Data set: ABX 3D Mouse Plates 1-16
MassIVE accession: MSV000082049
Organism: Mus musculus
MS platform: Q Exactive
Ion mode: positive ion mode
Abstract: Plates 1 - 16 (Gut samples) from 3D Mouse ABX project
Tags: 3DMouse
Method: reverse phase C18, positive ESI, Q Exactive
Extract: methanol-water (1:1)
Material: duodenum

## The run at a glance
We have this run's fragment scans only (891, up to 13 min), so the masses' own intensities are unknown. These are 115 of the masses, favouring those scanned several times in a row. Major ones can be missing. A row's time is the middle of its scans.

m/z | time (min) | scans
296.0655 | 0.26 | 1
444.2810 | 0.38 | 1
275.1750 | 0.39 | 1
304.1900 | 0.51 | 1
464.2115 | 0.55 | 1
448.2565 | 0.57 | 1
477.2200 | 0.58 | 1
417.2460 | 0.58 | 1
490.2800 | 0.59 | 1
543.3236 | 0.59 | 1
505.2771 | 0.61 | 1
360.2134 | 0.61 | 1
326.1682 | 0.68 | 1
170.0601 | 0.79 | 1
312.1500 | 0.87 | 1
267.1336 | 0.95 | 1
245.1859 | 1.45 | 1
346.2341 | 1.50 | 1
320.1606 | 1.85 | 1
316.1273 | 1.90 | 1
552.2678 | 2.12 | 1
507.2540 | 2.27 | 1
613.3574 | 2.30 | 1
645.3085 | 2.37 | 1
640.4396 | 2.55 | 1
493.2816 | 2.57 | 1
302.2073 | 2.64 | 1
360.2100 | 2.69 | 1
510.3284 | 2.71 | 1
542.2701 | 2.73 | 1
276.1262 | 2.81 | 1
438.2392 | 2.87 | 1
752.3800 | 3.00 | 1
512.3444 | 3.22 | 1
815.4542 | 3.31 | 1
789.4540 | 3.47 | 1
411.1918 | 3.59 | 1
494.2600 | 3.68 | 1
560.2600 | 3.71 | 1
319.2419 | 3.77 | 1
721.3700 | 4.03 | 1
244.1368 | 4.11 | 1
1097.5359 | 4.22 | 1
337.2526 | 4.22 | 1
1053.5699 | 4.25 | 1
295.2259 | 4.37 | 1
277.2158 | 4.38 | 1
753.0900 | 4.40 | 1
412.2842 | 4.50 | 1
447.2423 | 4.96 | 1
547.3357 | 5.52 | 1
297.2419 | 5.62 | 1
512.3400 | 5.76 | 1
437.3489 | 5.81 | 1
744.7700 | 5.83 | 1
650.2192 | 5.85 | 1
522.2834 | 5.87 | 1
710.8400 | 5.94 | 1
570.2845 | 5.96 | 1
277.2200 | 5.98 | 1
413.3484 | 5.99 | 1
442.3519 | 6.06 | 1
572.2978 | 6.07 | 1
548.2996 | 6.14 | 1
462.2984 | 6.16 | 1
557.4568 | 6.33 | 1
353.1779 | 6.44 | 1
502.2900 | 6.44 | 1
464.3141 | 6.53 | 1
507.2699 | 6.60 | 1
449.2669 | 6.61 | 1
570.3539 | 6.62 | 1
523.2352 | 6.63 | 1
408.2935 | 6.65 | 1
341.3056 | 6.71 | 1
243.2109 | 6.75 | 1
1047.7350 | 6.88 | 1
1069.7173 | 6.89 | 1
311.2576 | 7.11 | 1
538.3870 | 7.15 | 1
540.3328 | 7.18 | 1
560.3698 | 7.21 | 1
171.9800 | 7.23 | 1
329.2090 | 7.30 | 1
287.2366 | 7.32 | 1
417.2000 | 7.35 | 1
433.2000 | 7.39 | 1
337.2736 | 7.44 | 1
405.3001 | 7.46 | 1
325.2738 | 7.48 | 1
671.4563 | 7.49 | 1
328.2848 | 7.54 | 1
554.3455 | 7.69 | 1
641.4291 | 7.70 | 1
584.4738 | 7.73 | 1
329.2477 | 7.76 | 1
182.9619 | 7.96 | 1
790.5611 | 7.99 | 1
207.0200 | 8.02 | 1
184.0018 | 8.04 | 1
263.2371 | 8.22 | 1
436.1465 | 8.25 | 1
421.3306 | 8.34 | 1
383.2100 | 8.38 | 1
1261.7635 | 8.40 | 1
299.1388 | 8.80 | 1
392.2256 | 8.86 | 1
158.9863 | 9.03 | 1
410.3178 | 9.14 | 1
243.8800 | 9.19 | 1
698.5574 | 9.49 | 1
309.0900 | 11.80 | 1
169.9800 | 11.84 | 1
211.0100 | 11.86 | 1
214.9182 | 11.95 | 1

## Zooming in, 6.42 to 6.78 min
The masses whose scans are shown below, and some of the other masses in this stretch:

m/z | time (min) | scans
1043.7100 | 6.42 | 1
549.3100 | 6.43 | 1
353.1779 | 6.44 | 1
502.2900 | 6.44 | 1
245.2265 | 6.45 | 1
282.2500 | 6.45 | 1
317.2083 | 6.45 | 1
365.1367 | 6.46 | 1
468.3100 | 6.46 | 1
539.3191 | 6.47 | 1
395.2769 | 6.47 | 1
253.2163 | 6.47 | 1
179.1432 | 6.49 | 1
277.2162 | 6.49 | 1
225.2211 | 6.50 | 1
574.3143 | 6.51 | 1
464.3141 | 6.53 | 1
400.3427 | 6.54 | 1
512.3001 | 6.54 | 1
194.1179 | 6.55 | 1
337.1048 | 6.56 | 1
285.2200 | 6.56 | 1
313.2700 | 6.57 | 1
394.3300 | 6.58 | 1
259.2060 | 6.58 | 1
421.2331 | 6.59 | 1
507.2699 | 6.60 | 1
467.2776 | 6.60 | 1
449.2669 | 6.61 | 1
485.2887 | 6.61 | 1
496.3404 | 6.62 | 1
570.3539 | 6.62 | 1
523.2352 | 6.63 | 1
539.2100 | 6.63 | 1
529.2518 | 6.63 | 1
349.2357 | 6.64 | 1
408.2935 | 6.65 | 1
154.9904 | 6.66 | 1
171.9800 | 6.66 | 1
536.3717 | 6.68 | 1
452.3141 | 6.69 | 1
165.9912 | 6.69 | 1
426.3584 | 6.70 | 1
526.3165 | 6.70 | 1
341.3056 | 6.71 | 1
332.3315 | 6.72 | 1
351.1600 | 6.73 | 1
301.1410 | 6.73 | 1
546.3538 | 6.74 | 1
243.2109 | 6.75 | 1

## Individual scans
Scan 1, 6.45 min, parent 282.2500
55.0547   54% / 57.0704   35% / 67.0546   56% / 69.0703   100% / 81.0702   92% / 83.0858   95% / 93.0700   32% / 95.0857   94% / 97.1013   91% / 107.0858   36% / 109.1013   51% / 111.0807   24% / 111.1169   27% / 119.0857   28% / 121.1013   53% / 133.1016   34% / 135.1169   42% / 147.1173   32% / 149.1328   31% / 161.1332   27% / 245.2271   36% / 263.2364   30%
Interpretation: Best ion formula, uncertain: C18H33O2+. What was isolated is the M+1 isotope of that ion.

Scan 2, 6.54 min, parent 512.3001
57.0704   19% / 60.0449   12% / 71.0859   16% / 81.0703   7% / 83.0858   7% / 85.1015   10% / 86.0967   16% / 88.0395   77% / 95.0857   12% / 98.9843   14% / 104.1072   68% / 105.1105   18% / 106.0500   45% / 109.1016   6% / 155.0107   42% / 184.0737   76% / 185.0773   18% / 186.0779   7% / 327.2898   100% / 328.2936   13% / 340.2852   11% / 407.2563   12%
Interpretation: Tentatively the lipid LPS 17:0 (C23H46NO9P, [M+H]+).
Annotated peaks: 407.2563 C20H40O6P+ loss of C3H7NO3; 340.2852 C20H38NO3+ loss of C3H9O6P; 327.2898 C20H39O3+ loss of C3H8NO6P; 184.0737 C5H15NO4P+; 155.0107 C3H8O5P+; 109.1016 C8H13+; 106.0500 C3H8NO3+; 104.1072 C5H14NO+; 98.9843 H4O4P+; 95.0857 C7H11+; 88.0395 C3H6NO2+; 86.0967 C5H12N+; 85.1015 C6H13+; 83.0858 C6H11+; 81.0703 C6H9+; 71.0859 C5H11+; 60.0449 C2H6NO+; 57.0704 C4H9+

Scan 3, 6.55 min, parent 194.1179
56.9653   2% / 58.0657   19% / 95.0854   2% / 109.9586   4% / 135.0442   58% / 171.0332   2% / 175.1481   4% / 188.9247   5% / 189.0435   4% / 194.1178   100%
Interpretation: Tentatively (4-carboxyphenyl)methyl-trimethylazanium, C[N+](C)(C)Cc1ccc(C(=O)O)cc1 (C11H16NO2, [M]+).
Ranked candidates for C11H16NO2 [M]+: 0.55 (4-carboxyphenyl)methyl-trimethylazanium, C[N+](C)(C)Cc1ccc(C(=O)O)cc1; 0.06 (3-carboxyphenyl)methyl-trimethylazanium, C[N+](C)(C)Cc1cccc(C(=O)O)c1; 0.39 something else
Annotated peaks: 194.1178 C11H16NO2+ precursor; 135.0442 C8H7O2+ loss of C3H9N; 58.0657 C3H8N+ loss of C8H8O2

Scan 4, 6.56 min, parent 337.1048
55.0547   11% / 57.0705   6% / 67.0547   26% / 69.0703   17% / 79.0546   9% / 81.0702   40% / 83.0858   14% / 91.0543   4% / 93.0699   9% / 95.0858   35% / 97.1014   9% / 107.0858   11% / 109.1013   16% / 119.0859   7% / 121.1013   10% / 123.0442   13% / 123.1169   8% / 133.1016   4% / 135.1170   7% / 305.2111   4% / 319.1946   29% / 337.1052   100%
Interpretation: Likely formula C18H18O5 ([M+Na]+, ion C18H18NaO5+).
Annotated peaks: 337.1052 C18H18NaO5+ precursor; 135.1170 C10H15+; 133.1016 C10H13+; 123.0442 C7H7O2+; 121.1013 C9H13+; 119.0859 C9H11+; 109.1013 C8H13+; 107.0858 C8H11+; 97.1014 C7H13+; 95.0858 C7H11+; 93.0699 C7H9+; 91.0543 C7H7+; 83.0858 C6H11+; 81.0702 C6H9+; 79.0546 C6H7+; 69.0703 C5H9+; 67.0547 C5H7+; 57.0705 C4H9+; 55.0547 C4H7+

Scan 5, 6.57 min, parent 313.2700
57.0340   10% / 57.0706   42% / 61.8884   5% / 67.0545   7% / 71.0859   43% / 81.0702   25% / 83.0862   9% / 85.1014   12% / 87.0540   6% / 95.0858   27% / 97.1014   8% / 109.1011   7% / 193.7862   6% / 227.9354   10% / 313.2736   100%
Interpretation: Low-mass fragments fit 109.1011 C8H13+, 97.1014 C7H13+, 95.0858 C7H11+, 85.1014 C6H13+, 83.0862 C6H11+, 81.0702 C6H9+, 71.0859 C5H11+, 67.0545 C5H7+, 57.0706 C4H9+, 57.0340 C3H5O+. No confident formula. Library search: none.

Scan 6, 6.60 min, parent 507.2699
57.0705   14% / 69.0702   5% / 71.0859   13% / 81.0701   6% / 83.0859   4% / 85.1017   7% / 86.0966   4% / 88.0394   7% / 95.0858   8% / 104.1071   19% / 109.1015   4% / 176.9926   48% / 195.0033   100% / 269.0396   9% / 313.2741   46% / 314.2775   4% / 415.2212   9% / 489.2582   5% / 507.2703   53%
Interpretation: Lipid LPG 16:0 (C22H45O9P, [M+Na]+); chains and positions are not fixed.
Annotated peaks: 507.2703 C22H45NaO9P+ precursor; 489.2582 C22H43NaO8P+ loss of H2O; 415.2212 C19H37NaO6P+ loss of C3H8O3; 313.2741 C19H37O3+ loss of C3H8NaO6P; 195.0033 C3H9NaO6P+; 176.9926 C3H7NaO5P+; 109.1015 C8H13+; 95.0858 C7H11+; 85.1017 C6H13+; 83.0859 C6H11+; 81.0701 C6H9+; 71.0859 C5H11+; 69.0702 C5H9+; 57.0705 C4H9+

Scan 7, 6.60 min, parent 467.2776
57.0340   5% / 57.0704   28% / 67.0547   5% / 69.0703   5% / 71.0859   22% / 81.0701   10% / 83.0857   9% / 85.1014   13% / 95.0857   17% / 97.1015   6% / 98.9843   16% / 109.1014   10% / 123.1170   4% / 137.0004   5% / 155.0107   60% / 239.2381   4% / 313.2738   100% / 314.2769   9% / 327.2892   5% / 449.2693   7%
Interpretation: Best ion formula, uncertain: C22H44O8P+. Likely class: Glycerophospholipids.
Annotated peaks: 327.2892 C20H39O3+ loss of C2H5O5P; 313.2738 C19H37O3+ loss of C3H7O5P; 239.2381 C16H31O+; 155.0107 C3H8O5P+; 137.0004 C3H6O4P+; 123.1170 C9H15+; 109.1014 C8H13+; 98.9843 H4O4P+; 97.1015 C7H13+; 95.0857 C7H11+; 85.1014 C6H13+; 83.0857 C6H11+; 81.0701 C6H9+; 71.0859 C5H11+; 69.0703 C5H9+; 67.0547 C5H7+; 57.0704 C4H9+; 57.0340 C3H5O+

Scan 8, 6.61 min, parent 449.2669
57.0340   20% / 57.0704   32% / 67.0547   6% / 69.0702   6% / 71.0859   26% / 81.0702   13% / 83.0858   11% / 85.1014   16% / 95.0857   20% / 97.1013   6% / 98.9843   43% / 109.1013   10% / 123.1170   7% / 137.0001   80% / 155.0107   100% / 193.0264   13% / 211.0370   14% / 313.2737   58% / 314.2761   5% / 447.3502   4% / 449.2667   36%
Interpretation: Likely formula C22H41O7P ([M+H]+, ion C22H42O7P+). This ion alone may not settle the call.
Annotated peaks: 449.2667 C22H42O7P+ precursor; 313.2737 C19H37O3+ loss of C3H5O4P; 211.0370 C6H12O6P+; 193.0264 C6H10O5P+; 155.0107 C3H8O5P+; 137.0001 C3H6O4P+; 123.1170 C9H15+; 109.1013 C8H13+; 98.9843 H4O4P+; 97.1013 C7H13+; 95.0857 C7H11+; 85.1014 C6H13+; 83.0858 C6H11+; 81.0702 C6H9+; 71.0859 C5H11+; 69.0702 C5H9+; 67.0547 C5H7+; 57.0704 C4H9+; 57.0340 C3H5O+

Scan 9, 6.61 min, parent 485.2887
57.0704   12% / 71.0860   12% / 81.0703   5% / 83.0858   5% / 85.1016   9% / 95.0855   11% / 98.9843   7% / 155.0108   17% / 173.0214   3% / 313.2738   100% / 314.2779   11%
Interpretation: Comes out with scan 6, and the two masses fit one molecule, C22H45O9P, as [M+Na]+ there and [M+H]+ here. C22H45O9P, [M+H]+: LPG 16:0 or an isomer (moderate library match).
Annotated peaks: 313.2738 C19H37O3+ loss of C3H9O6P; 173.0214 C3H10O6P+; 155.0108 C3H8O5P+

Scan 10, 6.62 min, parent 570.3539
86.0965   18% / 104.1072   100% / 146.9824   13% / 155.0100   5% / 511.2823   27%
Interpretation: Tentatively the lipid LPC 20:2 (C28H54NO7P, [M+Na]+).
Annotated peaks: 511.2823 C25H45NaO7P+ loss of C3H9N; 146.9824 C2H5NaO4P+; 104.1072 C5H14NO+; 86.0965 C5H12N+

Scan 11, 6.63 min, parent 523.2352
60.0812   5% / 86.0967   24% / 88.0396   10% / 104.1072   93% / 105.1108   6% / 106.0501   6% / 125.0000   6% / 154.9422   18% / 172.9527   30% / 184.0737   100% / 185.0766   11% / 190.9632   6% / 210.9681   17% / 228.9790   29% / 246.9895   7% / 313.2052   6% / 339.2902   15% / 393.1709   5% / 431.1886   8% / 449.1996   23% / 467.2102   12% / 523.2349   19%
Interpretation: Low-mass fragments fit 106.0501 C3H8NO3+, 104.1072 C5H14NO+, 88.0396 C3H6NO2+, 86.0967 C5H12N+, 60.0812 C3H10N+. Commonly read as 104.1072 (choline), though other structures fit. No confident formula. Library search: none.

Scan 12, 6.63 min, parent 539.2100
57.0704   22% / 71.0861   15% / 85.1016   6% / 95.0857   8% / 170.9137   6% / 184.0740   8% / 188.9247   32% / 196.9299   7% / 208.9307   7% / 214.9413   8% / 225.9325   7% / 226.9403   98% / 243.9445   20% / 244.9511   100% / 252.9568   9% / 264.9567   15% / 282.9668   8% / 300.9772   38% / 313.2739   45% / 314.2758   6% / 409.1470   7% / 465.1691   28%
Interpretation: Low-mass fragments fit 95.0857 C7H11+, 85.1016 C6H13+, 71.0861 C5H11+, 57.0704 C4H9+. No confident formula. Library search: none.

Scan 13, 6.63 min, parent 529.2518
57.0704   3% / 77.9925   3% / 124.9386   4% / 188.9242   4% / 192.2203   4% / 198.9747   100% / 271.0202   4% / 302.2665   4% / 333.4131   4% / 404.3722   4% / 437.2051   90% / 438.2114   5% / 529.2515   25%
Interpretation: Appears at about the same time as scan 6, and the two masses fit one molecule, C22H45O9P, as [M+Na]+ there and [M+2Na-H]+ here. From this scan alone: Ranked ion formulas (unconfirmed): C26H38N2NaO8+ 0.29. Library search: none.

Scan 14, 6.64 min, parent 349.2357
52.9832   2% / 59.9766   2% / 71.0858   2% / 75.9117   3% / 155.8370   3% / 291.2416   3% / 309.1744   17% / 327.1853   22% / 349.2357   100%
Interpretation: Best ion formula, uncertain: C19H34NaO4+. This ion alone may not settle the call.

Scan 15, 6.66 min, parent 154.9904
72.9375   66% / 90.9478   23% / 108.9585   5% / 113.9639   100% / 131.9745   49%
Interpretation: Likely inorganic or metal-containing ion.

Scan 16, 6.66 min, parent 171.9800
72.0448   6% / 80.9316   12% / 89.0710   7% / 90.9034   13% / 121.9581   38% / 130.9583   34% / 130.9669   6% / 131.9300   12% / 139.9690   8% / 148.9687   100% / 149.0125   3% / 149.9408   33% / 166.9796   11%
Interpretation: Likely inorganic or metal-containing ion.

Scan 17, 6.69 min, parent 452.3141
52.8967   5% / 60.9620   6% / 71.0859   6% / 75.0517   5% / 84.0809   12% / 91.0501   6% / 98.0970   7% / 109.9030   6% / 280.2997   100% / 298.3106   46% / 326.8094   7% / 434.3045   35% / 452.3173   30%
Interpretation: Tentatively the lipid LPE O-17:1 (C22H46NO6P, [M+H]+).
Annotated peaks: 452.3173 C22H47NO6P+ precursor; 434.3045 C22H45NO5P+ loss of H2O; 298.3106 C19H40NO+ loss of C3H7O5P; 280.2997 C19H38N+ loss of C3H9O6P; 98.0970 C6H12N+; 84.0809 C5H10N+; 71.0859 C5H11+

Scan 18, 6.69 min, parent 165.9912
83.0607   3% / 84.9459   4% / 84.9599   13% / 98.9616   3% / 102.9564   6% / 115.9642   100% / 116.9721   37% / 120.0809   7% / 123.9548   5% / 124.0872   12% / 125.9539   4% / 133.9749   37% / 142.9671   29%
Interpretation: Likely inorganic or metal-containing ion.

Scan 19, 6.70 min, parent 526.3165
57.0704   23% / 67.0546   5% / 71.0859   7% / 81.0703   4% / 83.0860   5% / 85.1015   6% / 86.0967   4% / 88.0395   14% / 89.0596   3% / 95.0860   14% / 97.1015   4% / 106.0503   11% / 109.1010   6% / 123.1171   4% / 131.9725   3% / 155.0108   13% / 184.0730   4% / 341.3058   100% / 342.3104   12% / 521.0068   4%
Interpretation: Tentatively the lipid LPS 18:0 (C24H48NO9P, [M+H]+). This scan alone may not settle the call.
Annotated peaks: 341.3058 C21H41O3+ loss of C3H8NO6P; 155.0108 C3H8O5P+; 123.1171 C9H15+; 109.1010 C8H13+; 106.0503 C3H8NO3+; 97.1015 C7H13+; 95.0860 C7H11+; 88.0395 C3H6NO2+; 86.0967 C5H12N+; 85.1015 C6H13+; 83.0860 C6H11+; 71.0859 C5H11+; 67.0546 C5H7+; 57.0704 C4H9+

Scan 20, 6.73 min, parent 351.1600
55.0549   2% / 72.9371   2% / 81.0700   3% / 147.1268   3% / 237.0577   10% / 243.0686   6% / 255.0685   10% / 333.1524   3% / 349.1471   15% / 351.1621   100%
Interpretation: Ranked ion formulas (unconfirmed): C20H20FN4O+ 0.68. Top candidate: [M+H]+ of C20H19FN4O. Under C20H20FN4O+: fragment formulas: 333.1524 C20H18FN4+, 255.0685 C13H8FN4O+, 243.0686 C12H8FN4O+, 237.0577 C13H6FN4+, 81.0700 C6H9+, 55.0549 C4H7+. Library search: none.

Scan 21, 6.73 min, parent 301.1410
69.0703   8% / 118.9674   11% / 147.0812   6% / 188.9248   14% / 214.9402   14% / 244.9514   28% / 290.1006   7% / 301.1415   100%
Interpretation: Best ion formula, uncertain: C16H22NaO4+. This scan alone may not settle the call.

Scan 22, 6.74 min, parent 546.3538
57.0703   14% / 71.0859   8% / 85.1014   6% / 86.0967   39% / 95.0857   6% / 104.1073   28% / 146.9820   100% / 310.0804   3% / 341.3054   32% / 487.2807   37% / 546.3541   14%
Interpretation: Likely formula C26H54NO7P ([M+Na]+, ion C26H54NNaO7P+). Likely class: Glycerophospholipids.
Annotated peaks: 546.3541 C26H54NNaO7P+ precursor; 487.2807 C23H45NaO7P+ loss of C3H9N; 341.3054 C21H41O3+; 146.9820 C2H5NaO4P+; 104.1073 C5H14NO+; 95.0857 C7H11+; 86.0967 C5H12N+; 85.1014 C6H13+; 71.0859 C5H11+; 57.0703 C4H9+

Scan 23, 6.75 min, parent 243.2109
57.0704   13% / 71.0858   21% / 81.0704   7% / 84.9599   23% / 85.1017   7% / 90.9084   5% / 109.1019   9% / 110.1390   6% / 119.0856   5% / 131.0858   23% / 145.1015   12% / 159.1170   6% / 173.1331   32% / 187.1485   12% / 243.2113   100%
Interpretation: Composition C18H27+; not identified further. This scan alone may not settle the call.
Annotated peaks: 243.2113 C18H27+ precursor; 187.1485 C14H19+ loss of C4H8; 173.1331 C13H17+ loss of C5H10; 159.1170 C12H15+ loss of C6H12; 145.1015 C11H13+ loss of C7H14; 131.0858 C10H11+ loss of C8H16; 119.0856 C9H11+ loss of C9H16; 109.1019 C8H13+ loss of C10H14; 85.1017 C6H13+ loss of C12H14; 81.0704 C6H9+ loss of C12H18; 71.0858 C5H11+ loss of C13H16; 57.0704 C4H9+ loss of C14H18

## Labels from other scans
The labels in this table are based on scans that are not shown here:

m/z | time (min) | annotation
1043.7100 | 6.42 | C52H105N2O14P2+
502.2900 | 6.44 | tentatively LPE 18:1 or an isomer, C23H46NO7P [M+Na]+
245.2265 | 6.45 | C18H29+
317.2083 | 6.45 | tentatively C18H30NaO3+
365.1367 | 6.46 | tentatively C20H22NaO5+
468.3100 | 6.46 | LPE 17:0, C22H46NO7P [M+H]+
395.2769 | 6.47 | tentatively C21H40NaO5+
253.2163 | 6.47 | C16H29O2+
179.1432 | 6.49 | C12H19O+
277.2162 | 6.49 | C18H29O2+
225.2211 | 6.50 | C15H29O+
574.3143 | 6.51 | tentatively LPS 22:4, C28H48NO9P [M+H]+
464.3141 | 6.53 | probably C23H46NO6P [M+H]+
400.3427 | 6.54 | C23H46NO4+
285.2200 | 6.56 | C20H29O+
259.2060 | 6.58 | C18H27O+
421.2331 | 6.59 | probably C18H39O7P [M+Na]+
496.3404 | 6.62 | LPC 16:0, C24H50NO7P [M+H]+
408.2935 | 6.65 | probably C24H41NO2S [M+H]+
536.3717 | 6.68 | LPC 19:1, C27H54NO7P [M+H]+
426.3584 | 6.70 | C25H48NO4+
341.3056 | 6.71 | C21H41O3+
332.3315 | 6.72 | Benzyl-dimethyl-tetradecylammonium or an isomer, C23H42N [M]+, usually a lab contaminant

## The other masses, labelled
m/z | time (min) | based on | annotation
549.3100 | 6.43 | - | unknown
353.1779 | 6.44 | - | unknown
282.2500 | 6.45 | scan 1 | perhaps an isotope peak of C18H33O2+
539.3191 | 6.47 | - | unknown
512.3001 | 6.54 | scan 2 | tentatively LPS 17:0, C23H46NO9P [M+H]+
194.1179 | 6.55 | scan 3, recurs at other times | tentatively (4-carboxyphenyl)methyl-trimethylazanium, C11H16NO2 [M]+, usually a lab contaminant (perhaps background, or a peak's tail)
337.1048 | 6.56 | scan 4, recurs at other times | probably C18H18O5 [M+Na]+ (perhaps background, or a peak's tail)
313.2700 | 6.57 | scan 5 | unknown
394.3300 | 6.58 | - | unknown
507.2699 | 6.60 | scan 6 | LPG 16:0, C22H45O9P [M+Na]+
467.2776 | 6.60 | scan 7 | tentatively C22H44O8P+
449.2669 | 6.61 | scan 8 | probably C22H41O7P [M+H]+
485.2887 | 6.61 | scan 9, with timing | probably [M+H]+ of the molecule that gives 507.2699 (LPG 16:0)
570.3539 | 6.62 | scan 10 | tentatively LPC 20:2, C28H54NO7P [M+Na]+
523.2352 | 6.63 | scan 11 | unknown
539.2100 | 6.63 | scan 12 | unknown
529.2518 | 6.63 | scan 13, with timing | probably [M+2Na-H]+ of the molecule that gives 507.2699 (LPG 16:0)
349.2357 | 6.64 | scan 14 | tentatively C19H34NaO4+
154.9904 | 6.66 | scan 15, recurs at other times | probably an inorganic or metal-containing ion (perhaps background, or a peak's tail)
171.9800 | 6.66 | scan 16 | probably an inorganic or metal-containing ion
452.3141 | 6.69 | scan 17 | tentatively LPE O-17:1, C22H46NO6P [M+H]+
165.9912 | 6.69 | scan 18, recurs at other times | probably an inorganic or metal-containing ion (perhaps background, or a peak's tail)
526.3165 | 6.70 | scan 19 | tentatively LPS 18:0, C24H48NO9P [M+H]+
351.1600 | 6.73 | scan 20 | unknown
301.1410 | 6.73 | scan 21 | tentatively C16H22NaO4+
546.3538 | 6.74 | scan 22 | probably C26H54NO7P [M+Na]+
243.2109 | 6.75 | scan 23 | probably C18H27+

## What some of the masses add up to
- At 6.60 min, 3 masses probably come from one molecule, LPG 16:0 (C22H45O9P): 507.2699 [M+Na]+, 485.2887 [M+H]+ and 529.2518 [M+2Na-H]+.